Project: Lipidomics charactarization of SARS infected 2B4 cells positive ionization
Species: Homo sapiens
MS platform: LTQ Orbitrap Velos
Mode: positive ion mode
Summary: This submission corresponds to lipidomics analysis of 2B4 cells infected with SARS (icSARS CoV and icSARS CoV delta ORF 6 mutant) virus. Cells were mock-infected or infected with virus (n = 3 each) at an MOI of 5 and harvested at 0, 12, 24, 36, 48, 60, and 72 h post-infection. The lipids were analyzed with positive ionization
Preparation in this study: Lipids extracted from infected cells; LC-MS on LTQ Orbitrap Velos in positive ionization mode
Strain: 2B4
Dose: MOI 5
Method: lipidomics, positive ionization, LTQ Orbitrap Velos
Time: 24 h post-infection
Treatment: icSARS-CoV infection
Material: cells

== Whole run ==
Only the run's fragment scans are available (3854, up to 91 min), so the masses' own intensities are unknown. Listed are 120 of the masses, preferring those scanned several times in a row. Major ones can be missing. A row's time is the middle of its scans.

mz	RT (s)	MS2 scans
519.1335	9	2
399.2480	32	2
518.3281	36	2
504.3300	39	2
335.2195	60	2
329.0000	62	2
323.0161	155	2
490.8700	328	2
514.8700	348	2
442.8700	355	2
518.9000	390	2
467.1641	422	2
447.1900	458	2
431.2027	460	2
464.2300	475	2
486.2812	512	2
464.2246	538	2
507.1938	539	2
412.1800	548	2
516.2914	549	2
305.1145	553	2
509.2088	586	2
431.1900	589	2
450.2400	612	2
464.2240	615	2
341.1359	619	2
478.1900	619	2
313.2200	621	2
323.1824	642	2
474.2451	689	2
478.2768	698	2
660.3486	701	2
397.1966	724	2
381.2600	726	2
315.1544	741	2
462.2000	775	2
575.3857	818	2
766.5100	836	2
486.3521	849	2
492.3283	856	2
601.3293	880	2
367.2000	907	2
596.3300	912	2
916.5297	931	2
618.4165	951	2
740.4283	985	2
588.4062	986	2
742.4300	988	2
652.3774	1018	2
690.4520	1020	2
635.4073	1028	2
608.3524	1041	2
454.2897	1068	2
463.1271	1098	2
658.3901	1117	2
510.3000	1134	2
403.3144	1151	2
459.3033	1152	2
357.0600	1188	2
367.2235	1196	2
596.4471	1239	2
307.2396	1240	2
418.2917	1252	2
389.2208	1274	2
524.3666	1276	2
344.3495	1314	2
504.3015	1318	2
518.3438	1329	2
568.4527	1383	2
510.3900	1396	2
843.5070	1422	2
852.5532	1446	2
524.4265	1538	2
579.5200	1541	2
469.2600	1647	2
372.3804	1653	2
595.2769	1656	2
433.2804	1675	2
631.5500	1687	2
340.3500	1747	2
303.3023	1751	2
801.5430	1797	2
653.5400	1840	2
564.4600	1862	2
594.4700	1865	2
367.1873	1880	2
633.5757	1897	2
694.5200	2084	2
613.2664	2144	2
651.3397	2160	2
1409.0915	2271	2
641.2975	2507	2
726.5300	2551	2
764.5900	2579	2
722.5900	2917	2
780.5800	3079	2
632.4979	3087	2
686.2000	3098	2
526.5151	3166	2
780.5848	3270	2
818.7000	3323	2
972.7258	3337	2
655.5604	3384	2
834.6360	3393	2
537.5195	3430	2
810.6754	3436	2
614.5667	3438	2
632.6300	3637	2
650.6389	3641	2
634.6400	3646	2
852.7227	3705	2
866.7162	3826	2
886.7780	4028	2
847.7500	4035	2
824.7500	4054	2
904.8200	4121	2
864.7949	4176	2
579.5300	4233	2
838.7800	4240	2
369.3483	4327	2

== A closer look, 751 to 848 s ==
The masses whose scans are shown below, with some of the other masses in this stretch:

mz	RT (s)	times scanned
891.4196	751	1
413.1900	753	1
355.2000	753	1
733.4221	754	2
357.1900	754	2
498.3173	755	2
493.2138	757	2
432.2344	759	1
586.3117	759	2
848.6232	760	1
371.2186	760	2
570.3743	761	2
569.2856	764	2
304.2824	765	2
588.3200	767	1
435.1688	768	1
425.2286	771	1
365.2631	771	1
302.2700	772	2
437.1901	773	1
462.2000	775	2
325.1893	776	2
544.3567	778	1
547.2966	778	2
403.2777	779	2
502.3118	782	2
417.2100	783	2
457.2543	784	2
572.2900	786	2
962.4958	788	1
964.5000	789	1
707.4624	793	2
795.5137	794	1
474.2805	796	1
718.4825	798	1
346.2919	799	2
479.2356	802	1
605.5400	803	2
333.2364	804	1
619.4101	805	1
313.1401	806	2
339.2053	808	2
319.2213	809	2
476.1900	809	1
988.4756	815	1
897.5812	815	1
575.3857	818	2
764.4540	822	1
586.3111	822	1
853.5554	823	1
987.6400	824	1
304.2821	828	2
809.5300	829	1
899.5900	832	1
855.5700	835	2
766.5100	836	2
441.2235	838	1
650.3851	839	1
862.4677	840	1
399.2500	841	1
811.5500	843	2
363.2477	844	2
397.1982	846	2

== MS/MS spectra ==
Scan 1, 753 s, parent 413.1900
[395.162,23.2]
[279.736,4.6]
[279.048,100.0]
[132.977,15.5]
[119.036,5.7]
Best ion formula, uncertain: C22H30NaO6+. This scan alone may not settle the call. Some main peaks are unassigned, so the spectrum may be mixed.

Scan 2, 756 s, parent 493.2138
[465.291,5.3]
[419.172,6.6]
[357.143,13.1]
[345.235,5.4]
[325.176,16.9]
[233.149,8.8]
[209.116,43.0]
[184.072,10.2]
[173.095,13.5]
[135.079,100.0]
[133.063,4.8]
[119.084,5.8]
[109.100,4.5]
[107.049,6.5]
Fragments with one fitting formula: 135.079 C9H11O+, 119.084 C9H11+, 107.049 C7H7O+.

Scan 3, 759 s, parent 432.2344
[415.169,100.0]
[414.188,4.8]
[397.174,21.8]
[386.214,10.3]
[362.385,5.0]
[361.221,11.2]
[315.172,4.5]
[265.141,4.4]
Ion formula C24H34NO6+; adduct and structure open. This scan alone may not settle the call. Some main peaks are unassigned, so the spectrum may be mixed.

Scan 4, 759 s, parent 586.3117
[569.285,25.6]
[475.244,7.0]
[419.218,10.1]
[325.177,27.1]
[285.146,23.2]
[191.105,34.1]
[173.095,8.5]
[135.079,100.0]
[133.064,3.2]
[M+NH4]+ of C36H40O6; a weak lead is CC(C)(c1ccc(O)cc1)c1ccc(OCC(O)COc2ccc(C(C)(C)c3ccc(OCC4CO4)cc3)cc2)cc1 or something close to it. Class: Benzene and substituted derivatives.
Possible structures for C36H40O6 [M+NH4]+ (probability): CC(C)(c1ccc(O)cc1)c1ccc(OCC(O)COc2ccc(C(C)(C)c3ccc(OCC4CO4)cc3)cc2)cc1 22%; CC1(C)c2ccc(cc2)OCC(O)COc2ccc(cc2)C(C)(C)c2ccc(cc2)OCC(O)COc2ccc1cc2 22%; other 56%
Assigned peaks: 135.079: C9H11O+; 173.095: C12H13O+; 191.105: C12H15O2+; 285.146: C18H21O3+; 325.177: C21H25O3+; 419.218: C27H31O4+ (loss of C9H13NO2); 475.244: C30H35O5+ (loss of C6H9NO); 569.285: C36H41O6+ (loss of NH3)

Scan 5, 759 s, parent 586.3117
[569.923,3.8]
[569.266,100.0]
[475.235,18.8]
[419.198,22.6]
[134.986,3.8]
Ion formula C36H44NO6+; adduct and structure open. This scan alone may not settle the call. Some main peaks are unassigned, so the spectrum may be mixed.

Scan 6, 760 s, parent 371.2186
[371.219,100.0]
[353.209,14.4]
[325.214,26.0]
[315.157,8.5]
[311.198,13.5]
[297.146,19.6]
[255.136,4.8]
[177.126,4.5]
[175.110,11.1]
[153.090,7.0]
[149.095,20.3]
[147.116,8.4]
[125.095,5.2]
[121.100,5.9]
Ion formula C23H31O4+; adduct and structure open.
Assigned peaks: 121.100: C9H13+; 125.095: C8H13O+; 147.116: C11H15+; 149.095: C10H13O+; 153.090: C9H13O2+; 175.110: C12H15O+ (loss of C11H16O3); 177.126: C12H17O+ (loss of C11H14O3); 255.136: C17H19O2+ (loss of C6H12O2); 297.146: C19H21O3+ (loss of C4H10O); 311.198: C21H27O2+ (loss of C2H4O2); 315.157: C19H23O4+ (loss of C4H8); 325.214: C22H29O2+ (loss of CH2O2); 353.209: C23H29O3+ (loss of H2O); 371.219: precursor

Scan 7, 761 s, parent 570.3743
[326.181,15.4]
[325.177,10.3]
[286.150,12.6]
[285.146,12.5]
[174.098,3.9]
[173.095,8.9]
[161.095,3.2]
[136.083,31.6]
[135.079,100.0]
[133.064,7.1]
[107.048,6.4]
Best ion formula, uncertain: C34H52NO6+. Another ion of the same compound would help confirm this.
Assigned peaks: 107.048: C7H7O+; 133.064: C9H9O+; 135.079: C9H11O+; 173.095: C12H13O+; 285.146: C18H21O3+; 325.177: C21H25O3+

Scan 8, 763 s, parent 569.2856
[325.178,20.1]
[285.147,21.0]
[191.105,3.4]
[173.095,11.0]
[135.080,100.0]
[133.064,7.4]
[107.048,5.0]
[M+H]+ of C36H40O6; a weak lead is CC(C)(c1ccc(O)cc1)c1ccc(OCC(O)COc2ccc(C(C)(C)c3ccc(OCC4CO4)cc3)cc2)cc1 or something close to it. Class: Benzene and substituted derivatives.
Assigned peaks: 107.048: C7H7O+; 133.064: C9H9O+; 135.080: C9H11O+; 173.095: C12H13O+; 285.147: C18H21O3+; 325.178: C21H25O3+

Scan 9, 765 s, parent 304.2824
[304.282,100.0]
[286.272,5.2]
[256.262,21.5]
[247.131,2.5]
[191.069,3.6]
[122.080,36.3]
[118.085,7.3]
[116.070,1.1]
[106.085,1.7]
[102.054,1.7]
[M+H]+ of C17H37NO3; a weak lead is N,N-bis(2-hydroxyethyl)tridecan-1-amine oxide, CCCCCCCCCCCCC[N+]([O-])(CCO)CCO or something close to it. Class: Organonitrogen compounds.
Possible structures for C17H37NO3 [M+H]+ (probability): N,N-bis(2-hydroxyethyl)tridecan-1-amine oxide, CCCCCCCCCCCCC[N+]([O-])(CCO)CCO 38%; other 62%
Assigned peaks: 102.054: C4H8NO2+; 106.085: C4H12NO2+ (loss of C13H26O); 118.085: C5H12NO2+ (loss of C12H26O); 122.080: C4H12NO3+ (loss of C13H26); 256.262: C16H34NO+ (loss of CH4O2); 286.272: C17H36NO2+ (loss of H2O); 304.282: precursor

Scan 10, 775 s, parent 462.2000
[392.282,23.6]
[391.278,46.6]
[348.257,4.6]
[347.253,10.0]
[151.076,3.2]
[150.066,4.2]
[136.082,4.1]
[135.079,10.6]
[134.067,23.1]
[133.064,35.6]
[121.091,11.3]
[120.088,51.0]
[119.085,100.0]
Best ion formula, uncertain: C26H28N3O5+. This scan alone may not settle the call.
Assigned peaks: 119.085: C9H11+; 133.064: C9H9O+; 135.079: C9H11O+; 150.066: C7H8N3O+

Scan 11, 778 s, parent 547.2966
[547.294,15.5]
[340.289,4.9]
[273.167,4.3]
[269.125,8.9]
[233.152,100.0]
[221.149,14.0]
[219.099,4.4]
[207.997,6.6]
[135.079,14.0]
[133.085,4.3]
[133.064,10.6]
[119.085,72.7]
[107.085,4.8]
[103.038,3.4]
Fragments with one fitting formula: 135.079 C9H11O+, 119.085 C9H11+.

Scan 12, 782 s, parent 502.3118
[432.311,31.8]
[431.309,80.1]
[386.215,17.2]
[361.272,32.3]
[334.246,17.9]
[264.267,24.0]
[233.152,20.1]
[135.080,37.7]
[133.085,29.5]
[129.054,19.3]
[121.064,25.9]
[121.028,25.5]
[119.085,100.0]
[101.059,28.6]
Best ion formula, uncertain: C29H44NO6+. This scan alone may not settle the call.
Assigned peaks: 101.059: C5H9O2+; 119.085: C9H11+; 121.028: C7H5O2+; 121.064: C8H9O+; 129.054: C6H9O3+; 135.080: C9H11O+; 233.152: C15H21O2+; 264.267: C18H34N+; 361.272: C23H37O3+ (loss of C6H7NO3)

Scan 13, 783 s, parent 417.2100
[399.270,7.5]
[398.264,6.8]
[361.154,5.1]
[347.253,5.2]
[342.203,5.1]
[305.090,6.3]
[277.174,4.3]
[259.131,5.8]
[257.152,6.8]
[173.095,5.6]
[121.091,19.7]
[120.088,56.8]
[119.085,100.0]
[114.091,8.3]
Fragments with one fitting formula: 119.085 C9H11+, 114.091 C6H12NO+. Candidate ion formulas, none certain: C21H29N4O5+ 0.12.

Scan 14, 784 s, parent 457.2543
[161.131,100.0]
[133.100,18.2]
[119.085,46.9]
Best ion formula, uncertain: C27H37O6+. This scan alone may not settle the call.
Assigned peaks: 119.085: C9H11+; 133.100: C10H13+; 161.131: C12H17+

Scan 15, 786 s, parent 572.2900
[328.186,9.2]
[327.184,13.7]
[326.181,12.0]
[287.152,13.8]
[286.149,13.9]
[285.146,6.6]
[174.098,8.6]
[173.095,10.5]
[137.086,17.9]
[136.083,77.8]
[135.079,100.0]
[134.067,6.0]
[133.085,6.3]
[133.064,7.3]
Fragments with one fitting formula: 135.079 C9H11O+, 133.085 C6H13O3+.

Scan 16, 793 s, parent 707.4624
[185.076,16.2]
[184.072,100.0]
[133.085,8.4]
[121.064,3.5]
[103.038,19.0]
Fragments with one fitting formula: 133.085 C6H13O3+, 103.038 C4H7O3+.

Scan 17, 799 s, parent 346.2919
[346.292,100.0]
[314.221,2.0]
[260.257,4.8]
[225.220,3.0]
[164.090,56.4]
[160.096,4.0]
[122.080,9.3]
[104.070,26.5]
Ion formula C19H40NO4+; adduct and structure open.
Assigned peaks: 104.070: C4H10NO2+; 122.080: C4H12NO3+; 160.096: C7H14NO3+ (loss of C12H26O); 164.090: C6H14NO4+ (loss of C13H26); 225.220: C15H29O+ (loss of C4H11NO3); 260.257: C15H34NO2+ (loss of C4H6O2); 346.292: precursor

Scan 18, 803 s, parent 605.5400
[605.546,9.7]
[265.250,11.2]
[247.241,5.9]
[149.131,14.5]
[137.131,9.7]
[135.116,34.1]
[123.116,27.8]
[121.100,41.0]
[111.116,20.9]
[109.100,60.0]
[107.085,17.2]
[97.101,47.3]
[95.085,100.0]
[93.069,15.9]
Fragments with one fitting formula: 149.131 C11H17+, 137.131 C10H17+, 135.116 C10H15+, 123.116 C9H15+, 121.100 C9H13+, 111.116 C8H15+, 109.100 C8H13+, 107.085 C8H11+, 97.101 C7H13+, 95.085 C7H11+, 93.069 C7H9+. Candidate ion formulas, none certain: C34H73N2O6+ 0.19.

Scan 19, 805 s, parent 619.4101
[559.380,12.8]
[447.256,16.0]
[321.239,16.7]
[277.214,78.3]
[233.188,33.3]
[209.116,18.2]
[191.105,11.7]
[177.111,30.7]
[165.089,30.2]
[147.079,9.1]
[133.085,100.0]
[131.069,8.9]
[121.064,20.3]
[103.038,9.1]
Fragments with one fitting formula: 133.085 C6H13O3+, 131.069 C6H11O3+, 121.064 C8H9O+, 103.038 C4H7O3+. Candidate ion formulas, none certain: C31H59N2O10+ 0.12.

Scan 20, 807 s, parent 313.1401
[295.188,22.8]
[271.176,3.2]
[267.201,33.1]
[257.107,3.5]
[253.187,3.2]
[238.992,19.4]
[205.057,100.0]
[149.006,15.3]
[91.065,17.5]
Ion formula C19H21O4+; adduct and structure open. This scan alone may not settle the call. Some main peaks are unassigned, so the spectrum may be mixed.

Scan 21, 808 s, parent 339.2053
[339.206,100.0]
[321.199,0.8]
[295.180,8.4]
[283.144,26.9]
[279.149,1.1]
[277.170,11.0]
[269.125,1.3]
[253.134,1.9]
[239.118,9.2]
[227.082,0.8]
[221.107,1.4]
Neutral losses: C4H8 to 283.144. Candidate ion formulas, none certain: C19H32O3P+ 0.21; C20H32ClO2+ 0.09.

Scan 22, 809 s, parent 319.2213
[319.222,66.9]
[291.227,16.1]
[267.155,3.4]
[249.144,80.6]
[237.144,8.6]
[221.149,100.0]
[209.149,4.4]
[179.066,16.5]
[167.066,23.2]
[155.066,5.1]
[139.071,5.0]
Neutral losses: CO to 291.227. Candidate ion formulas, none certain: C18H32NaO3+ 0.15.

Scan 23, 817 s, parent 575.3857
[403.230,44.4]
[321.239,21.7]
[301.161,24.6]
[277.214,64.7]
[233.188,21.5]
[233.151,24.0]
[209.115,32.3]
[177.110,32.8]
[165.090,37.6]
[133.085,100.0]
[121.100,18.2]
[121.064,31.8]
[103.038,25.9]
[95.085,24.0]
Fragments with one fitting formula: 133.085 C6H13O3+, 121.100 C9H13+, 121.064 C8H9O+, 103.038 C4H7O3+, 95.085 C7H11+. Candidate ion formulas, none certain: C29H55N2O9+ 0.45.

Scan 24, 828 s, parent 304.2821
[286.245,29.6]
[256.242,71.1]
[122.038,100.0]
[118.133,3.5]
Best ion formula, uncertain: C17H38NO3+. This scan alone may not settle the call.

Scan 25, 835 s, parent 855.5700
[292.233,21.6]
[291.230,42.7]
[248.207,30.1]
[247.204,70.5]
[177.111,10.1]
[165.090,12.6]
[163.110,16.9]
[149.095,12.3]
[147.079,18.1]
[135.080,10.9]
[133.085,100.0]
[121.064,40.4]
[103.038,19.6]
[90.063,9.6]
Fragments with one fitting formula: 149.095 C10H13O+, 135.080 C9H11O+, 133.085 C6H13O3+, 121.064 C8H9O+, 103.038 C4H7O3+.

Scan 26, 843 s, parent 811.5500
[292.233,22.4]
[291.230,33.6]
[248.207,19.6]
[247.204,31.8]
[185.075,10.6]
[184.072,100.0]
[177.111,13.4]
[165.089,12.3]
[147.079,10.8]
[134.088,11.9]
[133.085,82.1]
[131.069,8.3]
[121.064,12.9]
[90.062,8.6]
Fragments with one fitting formula: 133.085 C6H13O3+, 131.069 C6H11O3+, 121.064 C8H9O+.

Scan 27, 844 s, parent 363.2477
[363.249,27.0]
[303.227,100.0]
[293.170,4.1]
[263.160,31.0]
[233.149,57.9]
Neutral losses: C2H4O2 to 303.227. Candidate ion formulas, none certain: C20H36NaO4+ 0.26; C20H34F3O2+ 0.10.

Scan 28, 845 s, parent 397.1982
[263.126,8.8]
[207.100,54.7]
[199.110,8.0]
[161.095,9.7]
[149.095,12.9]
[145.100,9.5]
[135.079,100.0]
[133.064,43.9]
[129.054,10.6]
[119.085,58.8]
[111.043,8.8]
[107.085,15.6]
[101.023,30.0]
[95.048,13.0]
Best ion formula, uncertain: C24H29O5+.
Possible structures for C24H30O6 [M+H-H2O]+ (probability): Dimethyldibenzylidene sorbitol, Cc1ccc(C2OC3COC(c4ccc(C)c(C)c4)OC3C(C(O)CO)O2)cc1C 10%; Cc1cc(C)cc(C2OC3COC(c4cc(C)cc(C)c4)OC3C(C(O)CO)O2)c1 3%; other 87%
Assigned peaks: 95.048: C6H7O+; 101.023: C4H5O3+; 107.085: C8H11+; 111.043: C6H7O2+; 119.085: C9H11+; 129.054: C6H9O3+; 133.064: C9H9O+; 135.079: C9H11O+; 145.100: C11H13+; 149.095: C10H13O+; 161.095: C11H13O+; 199.110: C14H15O+ (loss of C10H14O4); 207.100: C12H15O3+ (loss of C12H14O2); 263.126: C15H19O4+ (loss of C9H10O)

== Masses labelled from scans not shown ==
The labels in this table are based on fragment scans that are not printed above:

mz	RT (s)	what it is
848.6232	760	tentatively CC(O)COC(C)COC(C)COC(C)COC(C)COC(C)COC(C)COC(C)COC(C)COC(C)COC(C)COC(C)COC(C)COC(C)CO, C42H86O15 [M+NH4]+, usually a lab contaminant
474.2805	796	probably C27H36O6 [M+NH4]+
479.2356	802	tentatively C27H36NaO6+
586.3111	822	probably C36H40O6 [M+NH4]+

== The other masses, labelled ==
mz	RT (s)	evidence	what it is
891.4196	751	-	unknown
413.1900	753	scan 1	tentatively C22H30NaO6+ (the spectrum may be mixed)
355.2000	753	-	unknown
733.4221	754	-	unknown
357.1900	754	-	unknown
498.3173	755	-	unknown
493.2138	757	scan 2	unknown
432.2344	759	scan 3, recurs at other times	probably C24H34NO6+ (the spectrum may be mixed) (perhaps background, or a peak's tail)
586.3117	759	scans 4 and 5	tentatively CC(C)(c1ccc(O)cc1)c1ccc(OCC(O)COc2ccc(C(C)(C)c3ccc(OCC4CO4)cc3)cc2)cc1 or an isomer, C36H40O6 [M+NH4]+, usually a lab contaminant
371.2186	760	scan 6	C23H31O4+
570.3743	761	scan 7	tentatively C34H52NO6+
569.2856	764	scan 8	tentatively CC(C)(c1ccc(O)cc1)c1ccc(OCC(O)COc2ccc(C(C)(C)c3ccc(OCC4CO4)cc3)cc2)cc1 or an isomer, C36H40O6 [M+H]+, usually a lab contaminant
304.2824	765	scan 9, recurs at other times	tentatively N,N-bis(2-hydroxyethyl)tridecan-1-amine oxide or an isomer, C17H37NO3 [M+H]+, usually a lab contaminant (perhaps background, or a peak's tail)
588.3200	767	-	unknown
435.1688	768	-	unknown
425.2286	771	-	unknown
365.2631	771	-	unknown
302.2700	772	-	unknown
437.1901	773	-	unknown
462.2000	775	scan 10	tentatively C26H28N3O5+
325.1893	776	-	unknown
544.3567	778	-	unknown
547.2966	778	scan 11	unknown
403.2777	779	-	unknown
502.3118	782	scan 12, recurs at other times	tentatively C29H44NO6+ (perhaps background, or a peak's tail)
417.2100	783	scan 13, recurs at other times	unknown (perhaps background, or a peak's tail)
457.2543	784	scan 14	tentatively C27H37O6+
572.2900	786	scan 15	unknown
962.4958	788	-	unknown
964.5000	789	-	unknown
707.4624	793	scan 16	unknown
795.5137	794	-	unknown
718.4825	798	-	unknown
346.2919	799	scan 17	C19H40NO4+
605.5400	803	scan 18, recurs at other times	unknown (perhaps background, or a peak's tail)
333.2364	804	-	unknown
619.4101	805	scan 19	unknown
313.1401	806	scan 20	probably C19H21O4+ (the spectrum may be mixed)
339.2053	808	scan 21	unknown
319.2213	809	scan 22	unknown
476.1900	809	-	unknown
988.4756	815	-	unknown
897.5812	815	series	probably a PEG-type polymer or detergent, in a series 44.026 Da apart in neutral mass
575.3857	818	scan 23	unknown
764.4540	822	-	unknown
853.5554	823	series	probably a PEG-type polymer or detergent, in a series 44.026 Da apart in neutral mass
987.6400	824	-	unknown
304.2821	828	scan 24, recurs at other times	tentatively C17H38NO3+ (perhaps background, or a peak's tail)
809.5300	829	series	probably a PEG-type polymer or detergent, in a series 44.026 Da apart in neutral mass
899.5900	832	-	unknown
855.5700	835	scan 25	unknown
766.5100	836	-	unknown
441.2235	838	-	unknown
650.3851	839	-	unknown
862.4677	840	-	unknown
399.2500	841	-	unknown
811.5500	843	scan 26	unknown
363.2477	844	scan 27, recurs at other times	unknown (perhaps background, or a peak's tail)
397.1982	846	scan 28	tentatively C24H29O5+